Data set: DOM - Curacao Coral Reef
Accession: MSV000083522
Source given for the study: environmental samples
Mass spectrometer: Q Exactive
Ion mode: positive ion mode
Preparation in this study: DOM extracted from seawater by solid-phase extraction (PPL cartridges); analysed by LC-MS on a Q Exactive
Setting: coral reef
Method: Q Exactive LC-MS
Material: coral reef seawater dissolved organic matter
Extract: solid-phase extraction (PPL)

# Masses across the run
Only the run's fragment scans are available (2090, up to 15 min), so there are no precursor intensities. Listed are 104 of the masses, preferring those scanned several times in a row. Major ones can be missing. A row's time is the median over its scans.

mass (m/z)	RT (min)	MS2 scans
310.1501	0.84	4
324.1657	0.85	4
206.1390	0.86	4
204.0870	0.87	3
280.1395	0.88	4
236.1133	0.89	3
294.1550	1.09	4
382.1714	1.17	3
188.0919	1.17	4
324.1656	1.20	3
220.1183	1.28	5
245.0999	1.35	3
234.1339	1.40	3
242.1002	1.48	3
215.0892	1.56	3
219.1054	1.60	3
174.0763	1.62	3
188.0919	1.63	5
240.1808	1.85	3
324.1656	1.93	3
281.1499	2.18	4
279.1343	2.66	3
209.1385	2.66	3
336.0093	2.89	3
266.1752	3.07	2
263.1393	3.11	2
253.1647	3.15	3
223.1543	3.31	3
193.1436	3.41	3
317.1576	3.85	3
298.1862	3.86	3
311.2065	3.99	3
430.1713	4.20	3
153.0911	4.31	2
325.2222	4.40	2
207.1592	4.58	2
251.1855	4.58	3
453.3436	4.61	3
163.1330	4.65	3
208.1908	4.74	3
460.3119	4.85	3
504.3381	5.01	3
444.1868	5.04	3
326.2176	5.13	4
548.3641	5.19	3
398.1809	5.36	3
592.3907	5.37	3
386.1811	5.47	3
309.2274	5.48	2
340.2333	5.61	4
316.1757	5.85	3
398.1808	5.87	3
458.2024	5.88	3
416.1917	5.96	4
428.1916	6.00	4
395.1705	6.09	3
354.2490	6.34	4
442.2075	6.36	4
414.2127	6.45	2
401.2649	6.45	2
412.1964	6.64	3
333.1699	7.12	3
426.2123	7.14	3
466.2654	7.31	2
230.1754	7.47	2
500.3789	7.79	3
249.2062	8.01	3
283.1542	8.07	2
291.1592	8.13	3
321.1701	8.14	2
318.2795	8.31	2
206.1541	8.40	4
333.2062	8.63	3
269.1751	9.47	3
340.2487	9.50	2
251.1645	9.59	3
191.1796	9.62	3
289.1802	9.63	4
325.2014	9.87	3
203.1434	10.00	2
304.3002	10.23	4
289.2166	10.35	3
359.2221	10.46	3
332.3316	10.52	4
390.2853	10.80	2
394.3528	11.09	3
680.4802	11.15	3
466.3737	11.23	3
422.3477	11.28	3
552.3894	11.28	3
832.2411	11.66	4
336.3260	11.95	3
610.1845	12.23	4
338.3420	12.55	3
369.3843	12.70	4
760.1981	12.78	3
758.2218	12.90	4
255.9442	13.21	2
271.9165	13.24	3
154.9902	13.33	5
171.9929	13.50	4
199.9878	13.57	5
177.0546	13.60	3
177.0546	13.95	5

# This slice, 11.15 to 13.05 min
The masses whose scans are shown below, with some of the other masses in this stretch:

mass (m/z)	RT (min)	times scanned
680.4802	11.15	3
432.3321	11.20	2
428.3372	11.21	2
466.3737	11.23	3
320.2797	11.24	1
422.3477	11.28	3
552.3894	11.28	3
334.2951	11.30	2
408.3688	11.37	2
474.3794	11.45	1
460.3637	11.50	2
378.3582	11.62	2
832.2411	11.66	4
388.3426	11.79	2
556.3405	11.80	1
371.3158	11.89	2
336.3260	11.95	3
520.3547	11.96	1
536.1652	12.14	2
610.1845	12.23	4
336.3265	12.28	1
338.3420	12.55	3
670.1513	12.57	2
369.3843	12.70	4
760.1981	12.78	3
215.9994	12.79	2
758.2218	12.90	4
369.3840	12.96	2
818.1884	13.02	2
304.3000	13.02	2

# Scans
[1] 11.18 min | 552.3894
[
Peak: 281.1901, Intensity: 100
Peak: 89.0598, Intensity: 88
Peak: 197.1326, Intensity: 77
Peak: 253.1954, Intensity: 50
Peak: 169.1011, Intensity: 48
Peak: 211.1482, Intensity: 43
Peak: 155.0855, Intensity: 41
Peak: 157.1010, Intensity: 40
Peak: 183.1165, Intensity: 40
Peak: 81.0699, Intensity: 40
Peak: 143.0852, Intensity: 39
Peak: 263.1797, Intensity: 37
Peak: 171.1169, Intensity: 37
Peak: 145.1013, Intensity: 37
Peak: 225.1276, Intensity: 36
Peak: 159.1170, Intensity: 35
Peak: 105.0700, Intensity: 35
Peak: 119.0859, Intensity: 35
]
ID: C31H54NO7+; most likely C31H50O7 as [M+NH4]+. No structure assigned. Estimated probability 0.99.
Peak assignments:
- 281.1901 = C20H25O+
- 263.1797 = C20H23+
- 253.1954 = C19H25+
- 225.1276 = C16H17O+
- 211.1482 = C16H19+
- 197.1326 = C15H17+
- 183.1165 = C14H15+
- 171.1169 = C13H15+
- 169.1011 = C13H13+
- 159.1170 = C12H15+
- 157.1010 = C12H13+
- 155.0855 = C12H11+
- 145.1013 = C11H13+
- 143.0852 = C11H11+
- 119.0859 = C9H11+
- 105.0700 = C8H9+
- 81.0699 = C6H9+

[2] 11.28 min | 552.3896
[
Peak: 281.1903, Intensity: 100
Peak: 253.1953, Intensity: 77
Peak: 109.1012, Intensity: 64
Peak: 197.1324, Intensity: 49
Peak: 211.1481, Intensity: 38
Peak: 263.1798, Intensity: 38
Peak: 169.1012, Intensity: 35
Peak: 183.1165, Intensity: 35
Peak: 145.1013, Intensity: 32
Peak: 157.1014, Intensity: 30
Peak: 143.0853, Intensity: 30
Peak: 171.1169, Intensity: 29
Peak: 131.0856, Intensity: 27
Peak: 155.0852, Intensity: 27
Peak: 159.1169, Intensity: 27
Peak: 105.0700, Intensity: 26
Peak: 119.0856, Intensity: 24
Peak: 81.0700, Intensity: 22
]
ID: C31H54NO7+; most likely C31H50O7 as [M+NH4]+. No structure assigned. Estimated probability 0.99.
Peak assignments:
- 281.1903 = C20H25O+
- 263.1798 = C20H23+
- 253.1953 = C19H25+
- 211.1481 = C16H19+
- 197.1324 = C15H17+
- 183.1165 = C14H15+
- 171.1169 = C13H15+
- 169.1012 = C13H13+
- 159.1169 = C12H15+
- 157.1014 = C12H13+
- 155.0852 = C12H11+
- 145.1013 = C11H13+
- 143.0853 = C11H11+
- 131.0856 = C10H11+
- 119.0856 = C9H11+
- 109.1012 = C8H13+
- 105.0700 = C8H9+
- 81.0700 = C6H9+

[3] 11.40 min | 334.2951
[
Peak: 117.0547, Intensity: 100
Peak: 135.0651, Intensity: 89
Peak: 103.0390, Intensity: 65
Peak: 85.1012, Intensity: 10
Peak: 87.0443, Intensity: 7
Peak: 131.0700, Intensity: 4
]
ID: C18H40NO4+; most likely C18H36O4 as [M+NH4]+. No structure assigned. Estimated probability 0.96.
Peak assignments:
- 135.0651 = C5H11O4+ (loss of C13H29N)
- 131.0700 = C6H11O3+
- 117.0547 = C5H9O3+
- 103.0390 = C4H7O3+
- 87.0443 = C4H7O2+
- 85.1012 = C6H13+
Chance of each structure for C18H36O4 [M+NH4]+:
- 0.42 methyl 2-(2-tridecoxyethoxy)acetate, CCCCCCCCCCCCCOCCOCC(=O)OC
- 0.58 none of these

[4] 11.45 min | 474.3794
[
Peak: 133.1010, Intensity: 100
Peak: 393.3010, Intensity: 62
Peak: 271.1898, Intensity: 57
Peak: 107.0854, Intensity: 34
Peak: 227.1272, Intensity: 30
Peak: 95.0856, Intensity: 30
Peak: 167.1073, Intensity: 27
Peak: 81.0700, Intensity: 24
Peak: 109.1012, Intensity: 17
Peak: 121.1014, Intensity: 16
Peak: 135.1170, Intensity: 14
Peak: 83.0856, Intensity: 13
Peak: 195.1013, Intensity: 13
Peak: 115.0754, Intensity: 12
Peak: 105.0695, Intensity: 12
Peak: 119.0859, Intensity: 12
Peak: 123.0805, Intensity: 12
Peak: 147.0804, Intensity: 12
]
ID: Tentative composition C26H52NO6+. Estimated probability 0.72.
Peak assignments:
- 393.3010 = C24H41O4+
- 271.1898 = C15H27O4+
- 227.1272 = C12H19O4+
- 195.1013 = C11H15O3+
- 167.1073 = C10H15O2+
- 147.0804 = C10H11O+
- 135.1170 = C10H15+
- 133.1010 = C10H13+
- 123.0805 = C8H11O+
- 121.1014 = C9H13+
- 119.0859 = C9H11+
- 115.0754 = C6H11O2+
- 109.1012 = C8H13+
- 107.0854 = C8H11+
- 105.0695 = C8H9+
- 95.0856 = C7H11+
- 83.0856 = C6H11+
- 81.0700 = C6H9+

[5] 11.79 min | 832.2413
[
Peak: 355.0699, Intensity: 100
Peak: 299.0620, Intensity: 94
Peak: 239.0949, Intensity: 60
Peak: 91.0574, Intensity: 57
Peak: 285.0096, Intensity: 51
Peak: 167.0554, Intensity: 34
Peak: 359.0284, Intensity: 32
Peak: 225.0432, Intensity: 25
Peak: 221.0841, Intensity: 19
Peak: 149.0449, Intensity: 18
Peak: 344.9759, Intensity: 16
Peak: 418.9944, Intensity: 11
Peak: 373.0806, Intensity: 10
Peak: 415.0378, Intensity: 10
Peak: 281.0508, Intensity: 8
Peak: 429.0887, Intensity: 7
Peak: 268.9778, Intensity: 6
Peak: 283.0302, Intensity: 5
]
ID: Likely siloxane background ion. Estimated probability 0.95.

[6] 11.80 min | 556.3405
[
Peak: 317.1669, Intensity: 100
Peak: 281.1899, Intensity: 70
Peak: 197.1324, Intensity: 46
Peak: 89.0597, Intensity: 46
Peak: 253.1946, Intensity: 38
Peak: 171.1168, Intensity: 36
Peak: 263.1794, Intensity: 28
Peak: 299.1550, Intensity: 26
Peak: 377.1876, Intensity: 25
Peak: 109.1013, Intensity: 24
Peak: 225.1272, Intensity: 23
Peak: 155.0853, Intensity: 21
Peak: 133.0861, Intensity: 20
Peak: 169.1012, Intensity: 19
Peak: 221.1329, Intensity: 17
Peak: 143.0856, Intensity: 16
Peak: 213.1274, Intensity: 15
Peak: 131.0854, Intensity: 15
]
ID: By mass alone: 171.1168 C13H15+, 169.1012 C13H13+, 155.0853 C12H11+, 143.0856 C11H11+, 133.0861 C6H13O3+, 131.0854 C10H11+, 109.1013 C8H13+, 89.0597 C4H9O2+. Commonly read as 133.0861 (polyethylene glycol unit), 89.0597 (polyethylene glycol unit), though other structures fit.

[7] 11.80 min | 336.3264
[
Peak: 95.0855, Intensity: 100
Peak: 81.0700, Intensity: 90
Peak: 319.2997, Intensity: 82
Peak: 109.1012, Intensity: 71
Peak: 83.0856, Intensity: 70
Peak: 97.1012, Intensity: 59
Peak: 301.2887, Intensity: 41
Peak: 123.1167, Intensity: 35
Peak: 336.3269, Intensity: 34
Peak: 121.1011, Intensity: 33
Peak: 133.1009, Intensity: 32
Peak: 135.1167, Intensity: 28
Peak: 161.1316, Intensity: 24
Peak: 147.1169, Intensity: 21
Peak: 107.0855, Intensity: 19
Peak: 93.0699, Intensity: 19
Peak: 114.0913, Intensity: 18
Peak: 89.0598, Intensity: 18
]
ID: C22H42NO+; most likely C22H41NO as [M+H]+. No structure assigned. Estimated probability 0.95.
Peak assignments:
- 336.3269 = C22H42NO+ precursor
- 319.2997 = C22H39O+ (loss of NH3)
- 301.2887 = C22H37+ (loss of H2O + NH3)
- 161.1316 = C12H17+
- 147.1169 = C11H15+
- 135.1167 = C10H15+
- 133.1009 = C10H13+
- 123.1167 = C9H15+
- 121.1011 = C9H13+
- 114.0913 = C6H12NO+
- 109.1012 = C8H13+
- 107.0855 = C8H11+
- 97.1012 = C7H13+
- 95.0855 = C7H11+
- 93.0699 = C7H9+
- 83.0856 = C6H11+
- 81.0700 = C6H9+

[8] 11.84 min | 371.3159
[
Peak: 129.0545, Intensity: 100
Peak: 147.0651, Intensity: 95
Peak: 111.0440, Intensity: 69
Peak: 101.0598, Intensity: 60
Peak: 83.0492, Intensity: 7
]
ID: Di(2-ethylhexyl) adipate, C22H42O4, [M+H]+, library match (level 2). SMILES O=C(CCCCC(=O)OCC(CC)CCCC)OCC(CC)CCCC.
Peak assignments:
- 147.0651 = C6H11O4+
- 129.0545 = C6H9O3+
- 111.0440 = C6H7O2+
- 101.0598 = C5H9O2+
- 83.0492 = C5H7O+

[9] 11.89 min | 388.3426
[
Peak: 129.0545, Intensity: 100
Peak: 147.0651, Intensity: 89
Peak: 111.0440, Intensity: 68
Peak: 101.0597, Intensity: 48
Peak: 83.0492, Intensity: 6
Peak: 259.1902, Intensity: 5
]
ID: The ion is C22H46NO4+. Estimated probability 1.00.
Peak assignments:
- 259.1902 = C14H27O4+ (loss of C8H19N)
- 147.0651 = C6H11O4+
- 129.0545 = C6H9O3+
- 111.0440 = C6H7O2+
- 101.0597 = C5H9O2+
- 83.0492 = C5H7O+

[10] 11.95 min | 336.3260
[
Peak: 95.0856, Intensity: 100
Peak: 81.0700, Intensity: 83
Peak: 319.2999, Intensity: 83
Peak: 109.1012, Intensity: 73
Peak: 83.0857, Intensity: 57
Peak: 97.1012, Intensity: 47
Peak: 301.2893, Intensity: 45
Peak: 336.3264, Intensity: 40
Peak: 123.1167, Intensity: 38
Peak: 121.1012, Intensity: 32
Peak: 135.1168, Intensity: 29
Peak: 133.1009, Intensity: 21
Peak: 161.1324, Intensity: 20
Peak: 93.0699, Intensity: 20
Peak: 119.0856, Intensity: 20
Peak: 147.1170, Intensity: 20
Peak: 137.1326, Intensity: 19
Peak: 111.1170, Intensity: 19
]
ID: The ion is C22H42NO+. Estimated probability 0.99.
Peak assignments:
- 336.3264 = C22H42NO+ precursor
- 319.2999 = C22H39O+ (loss of NH3)
- 301.2893 = C22H37+ (loss of H2O + NH3)
- 161.1324 = C12H17+
- 147.1170 = C11H15+
- 137.1326 = C10H17+ (loss of C12H25NO)
- 135.1168 = C10H15+
- 133.1009 = C10H13+
- 123.1167 = C9H15+
- 121.1012 = C9H13+
- 119.0856 = C9H11+
- 111.1170 = C8H15+
- 109.1012 = C8H13+
- 97.1012 = C7H13+
- 95.0856 = C7H11+
- 93.0699 = C7H9+
- 83.0857 = C6H11+
- 81.0700 = C6H9+

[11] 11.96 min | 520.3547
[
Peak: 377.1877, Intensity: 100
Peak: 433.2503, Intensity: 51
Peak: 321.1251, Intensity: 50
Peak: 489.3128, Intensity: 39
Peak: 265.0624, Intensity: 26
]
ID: Neutral losses: CH5N to 489.3128. Candidate ion formulas, none certain: C30H51NO4P+, score 0.34.

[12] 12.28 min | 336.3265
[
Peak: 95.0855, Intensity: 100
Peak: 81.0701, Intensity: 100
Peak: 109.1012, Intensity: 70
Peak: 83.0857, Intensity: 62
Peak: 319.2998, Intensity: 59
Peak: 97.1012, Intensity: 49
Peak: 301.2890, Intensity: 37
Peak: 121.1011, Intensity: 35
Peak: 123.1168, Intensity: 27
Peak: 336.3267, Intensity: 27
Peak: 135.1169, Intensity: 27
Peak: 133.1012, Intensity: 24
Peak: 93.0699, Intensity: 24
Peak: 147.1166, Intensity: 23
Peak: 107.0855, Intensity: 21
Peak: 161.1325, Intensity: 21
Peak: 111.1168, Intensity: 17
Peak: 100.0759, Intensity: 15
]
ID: C22H42NO+; most likely C22H41NO as [M+H]+. No structure assigned. Estimated probability 0.95.
Peak assignments:
- 336.3267 = C22H42NO+ precursor
- 319.2998 = C22H39O+ (loss of NH3)
- 301.2890 = C22H37+ (loss of H2O + NH3)
- 161.1325 = C12H17+
- 147.1166 = C11H15+
- 135.1169 = C10H15+
- 133.1012 = C10H13+
- 123.1168 = C9H15+
- 121.1011 = C9H13+
- 111.1168 = C8H15+
- 109.1012 = C8H13+
- 107.0855 = C8H11+
- 100.0759 = C5H10NO+
- 97.1012 = C7H13+
- 95.0855 = C7H11+
- 93.0699 = C7H9+
- 83.0857 = C6H11+
- 81.0701 = C6H9+

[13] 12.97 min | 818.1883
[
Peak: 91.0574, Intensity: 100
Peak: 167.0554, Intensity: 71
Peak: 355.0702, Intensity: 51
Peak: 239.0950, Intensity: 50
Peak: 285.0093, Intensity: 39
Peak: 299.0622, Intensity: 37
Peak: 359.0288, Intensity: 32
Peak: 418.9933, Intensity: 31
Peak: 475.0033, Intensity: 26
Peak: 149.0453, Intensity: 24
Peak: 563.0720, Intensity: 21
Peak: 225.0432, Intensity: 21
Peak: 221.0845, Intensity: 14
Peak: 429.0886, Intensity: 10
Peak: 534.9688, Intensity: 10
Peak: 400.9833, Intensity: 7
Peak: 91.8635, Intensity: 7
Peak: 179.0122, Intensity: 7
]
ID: Likely siloxane background ion. Estimated probability 0.95.

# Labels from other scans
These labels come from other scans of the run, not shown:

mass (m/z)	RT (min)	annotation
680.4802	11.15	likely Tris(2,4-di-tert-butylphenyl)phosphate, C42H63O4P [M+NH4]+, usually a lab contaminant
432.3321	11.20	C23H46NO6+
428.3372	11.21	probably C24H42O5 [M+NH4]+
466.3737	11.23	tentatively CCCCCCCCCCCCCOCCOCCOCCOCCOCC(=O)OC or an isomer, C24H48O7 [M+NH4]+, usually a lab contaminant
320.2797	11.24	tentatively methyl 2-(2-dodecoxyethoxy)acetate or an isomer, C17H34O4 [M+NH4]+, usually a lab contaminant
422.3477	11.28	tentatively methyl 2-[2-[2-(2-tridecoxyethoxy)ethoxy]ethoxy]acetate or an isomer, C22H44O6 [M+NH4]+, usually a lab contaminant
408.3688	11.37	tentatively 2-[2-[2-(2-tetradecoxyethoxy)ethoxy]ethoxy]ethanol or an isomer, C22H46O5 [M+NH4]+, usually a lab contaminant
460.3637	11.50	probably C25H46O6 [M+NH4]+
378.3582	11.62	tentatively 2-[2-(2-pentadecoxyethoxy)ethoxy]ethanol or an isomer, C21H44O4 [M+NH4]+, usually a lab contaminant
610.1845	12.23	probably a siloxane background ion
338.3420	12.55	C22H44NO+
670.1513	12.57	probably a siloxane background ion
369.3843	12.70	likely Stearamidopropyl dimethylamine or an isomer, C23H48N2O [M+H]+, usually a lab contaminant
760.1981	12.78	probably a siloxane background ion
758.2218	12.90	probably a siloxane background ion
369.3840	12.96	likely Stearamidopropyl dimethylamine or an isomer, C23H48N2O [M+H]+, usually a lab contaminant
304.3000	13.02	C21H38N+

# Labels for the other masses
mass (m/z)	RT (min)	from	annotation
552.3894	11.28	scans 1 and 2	probably C31H50O7 [M+NH4]+
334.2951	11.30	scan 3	probably C18H36O4 [M+NH4]+
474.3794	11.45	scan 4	tentatively C26H52NO6+
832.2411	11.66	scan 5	probably a siloxane background ion
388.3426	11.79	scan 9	C22H46NO4+
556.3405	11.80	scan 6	not assigned
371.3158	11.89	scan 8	putatively Di(2-ethylhexyl) adipate, C22H42O4 [M+H]+, usually a lab contaminant
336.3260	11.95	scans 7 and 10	probably C22H41NO [M+H]+
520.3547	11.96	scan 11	not assigned
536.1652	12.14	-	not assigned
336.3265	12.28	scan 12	probably C22H41NO [M+H]+
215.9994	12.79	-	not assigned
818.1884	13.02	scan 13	probably a siloxane background ion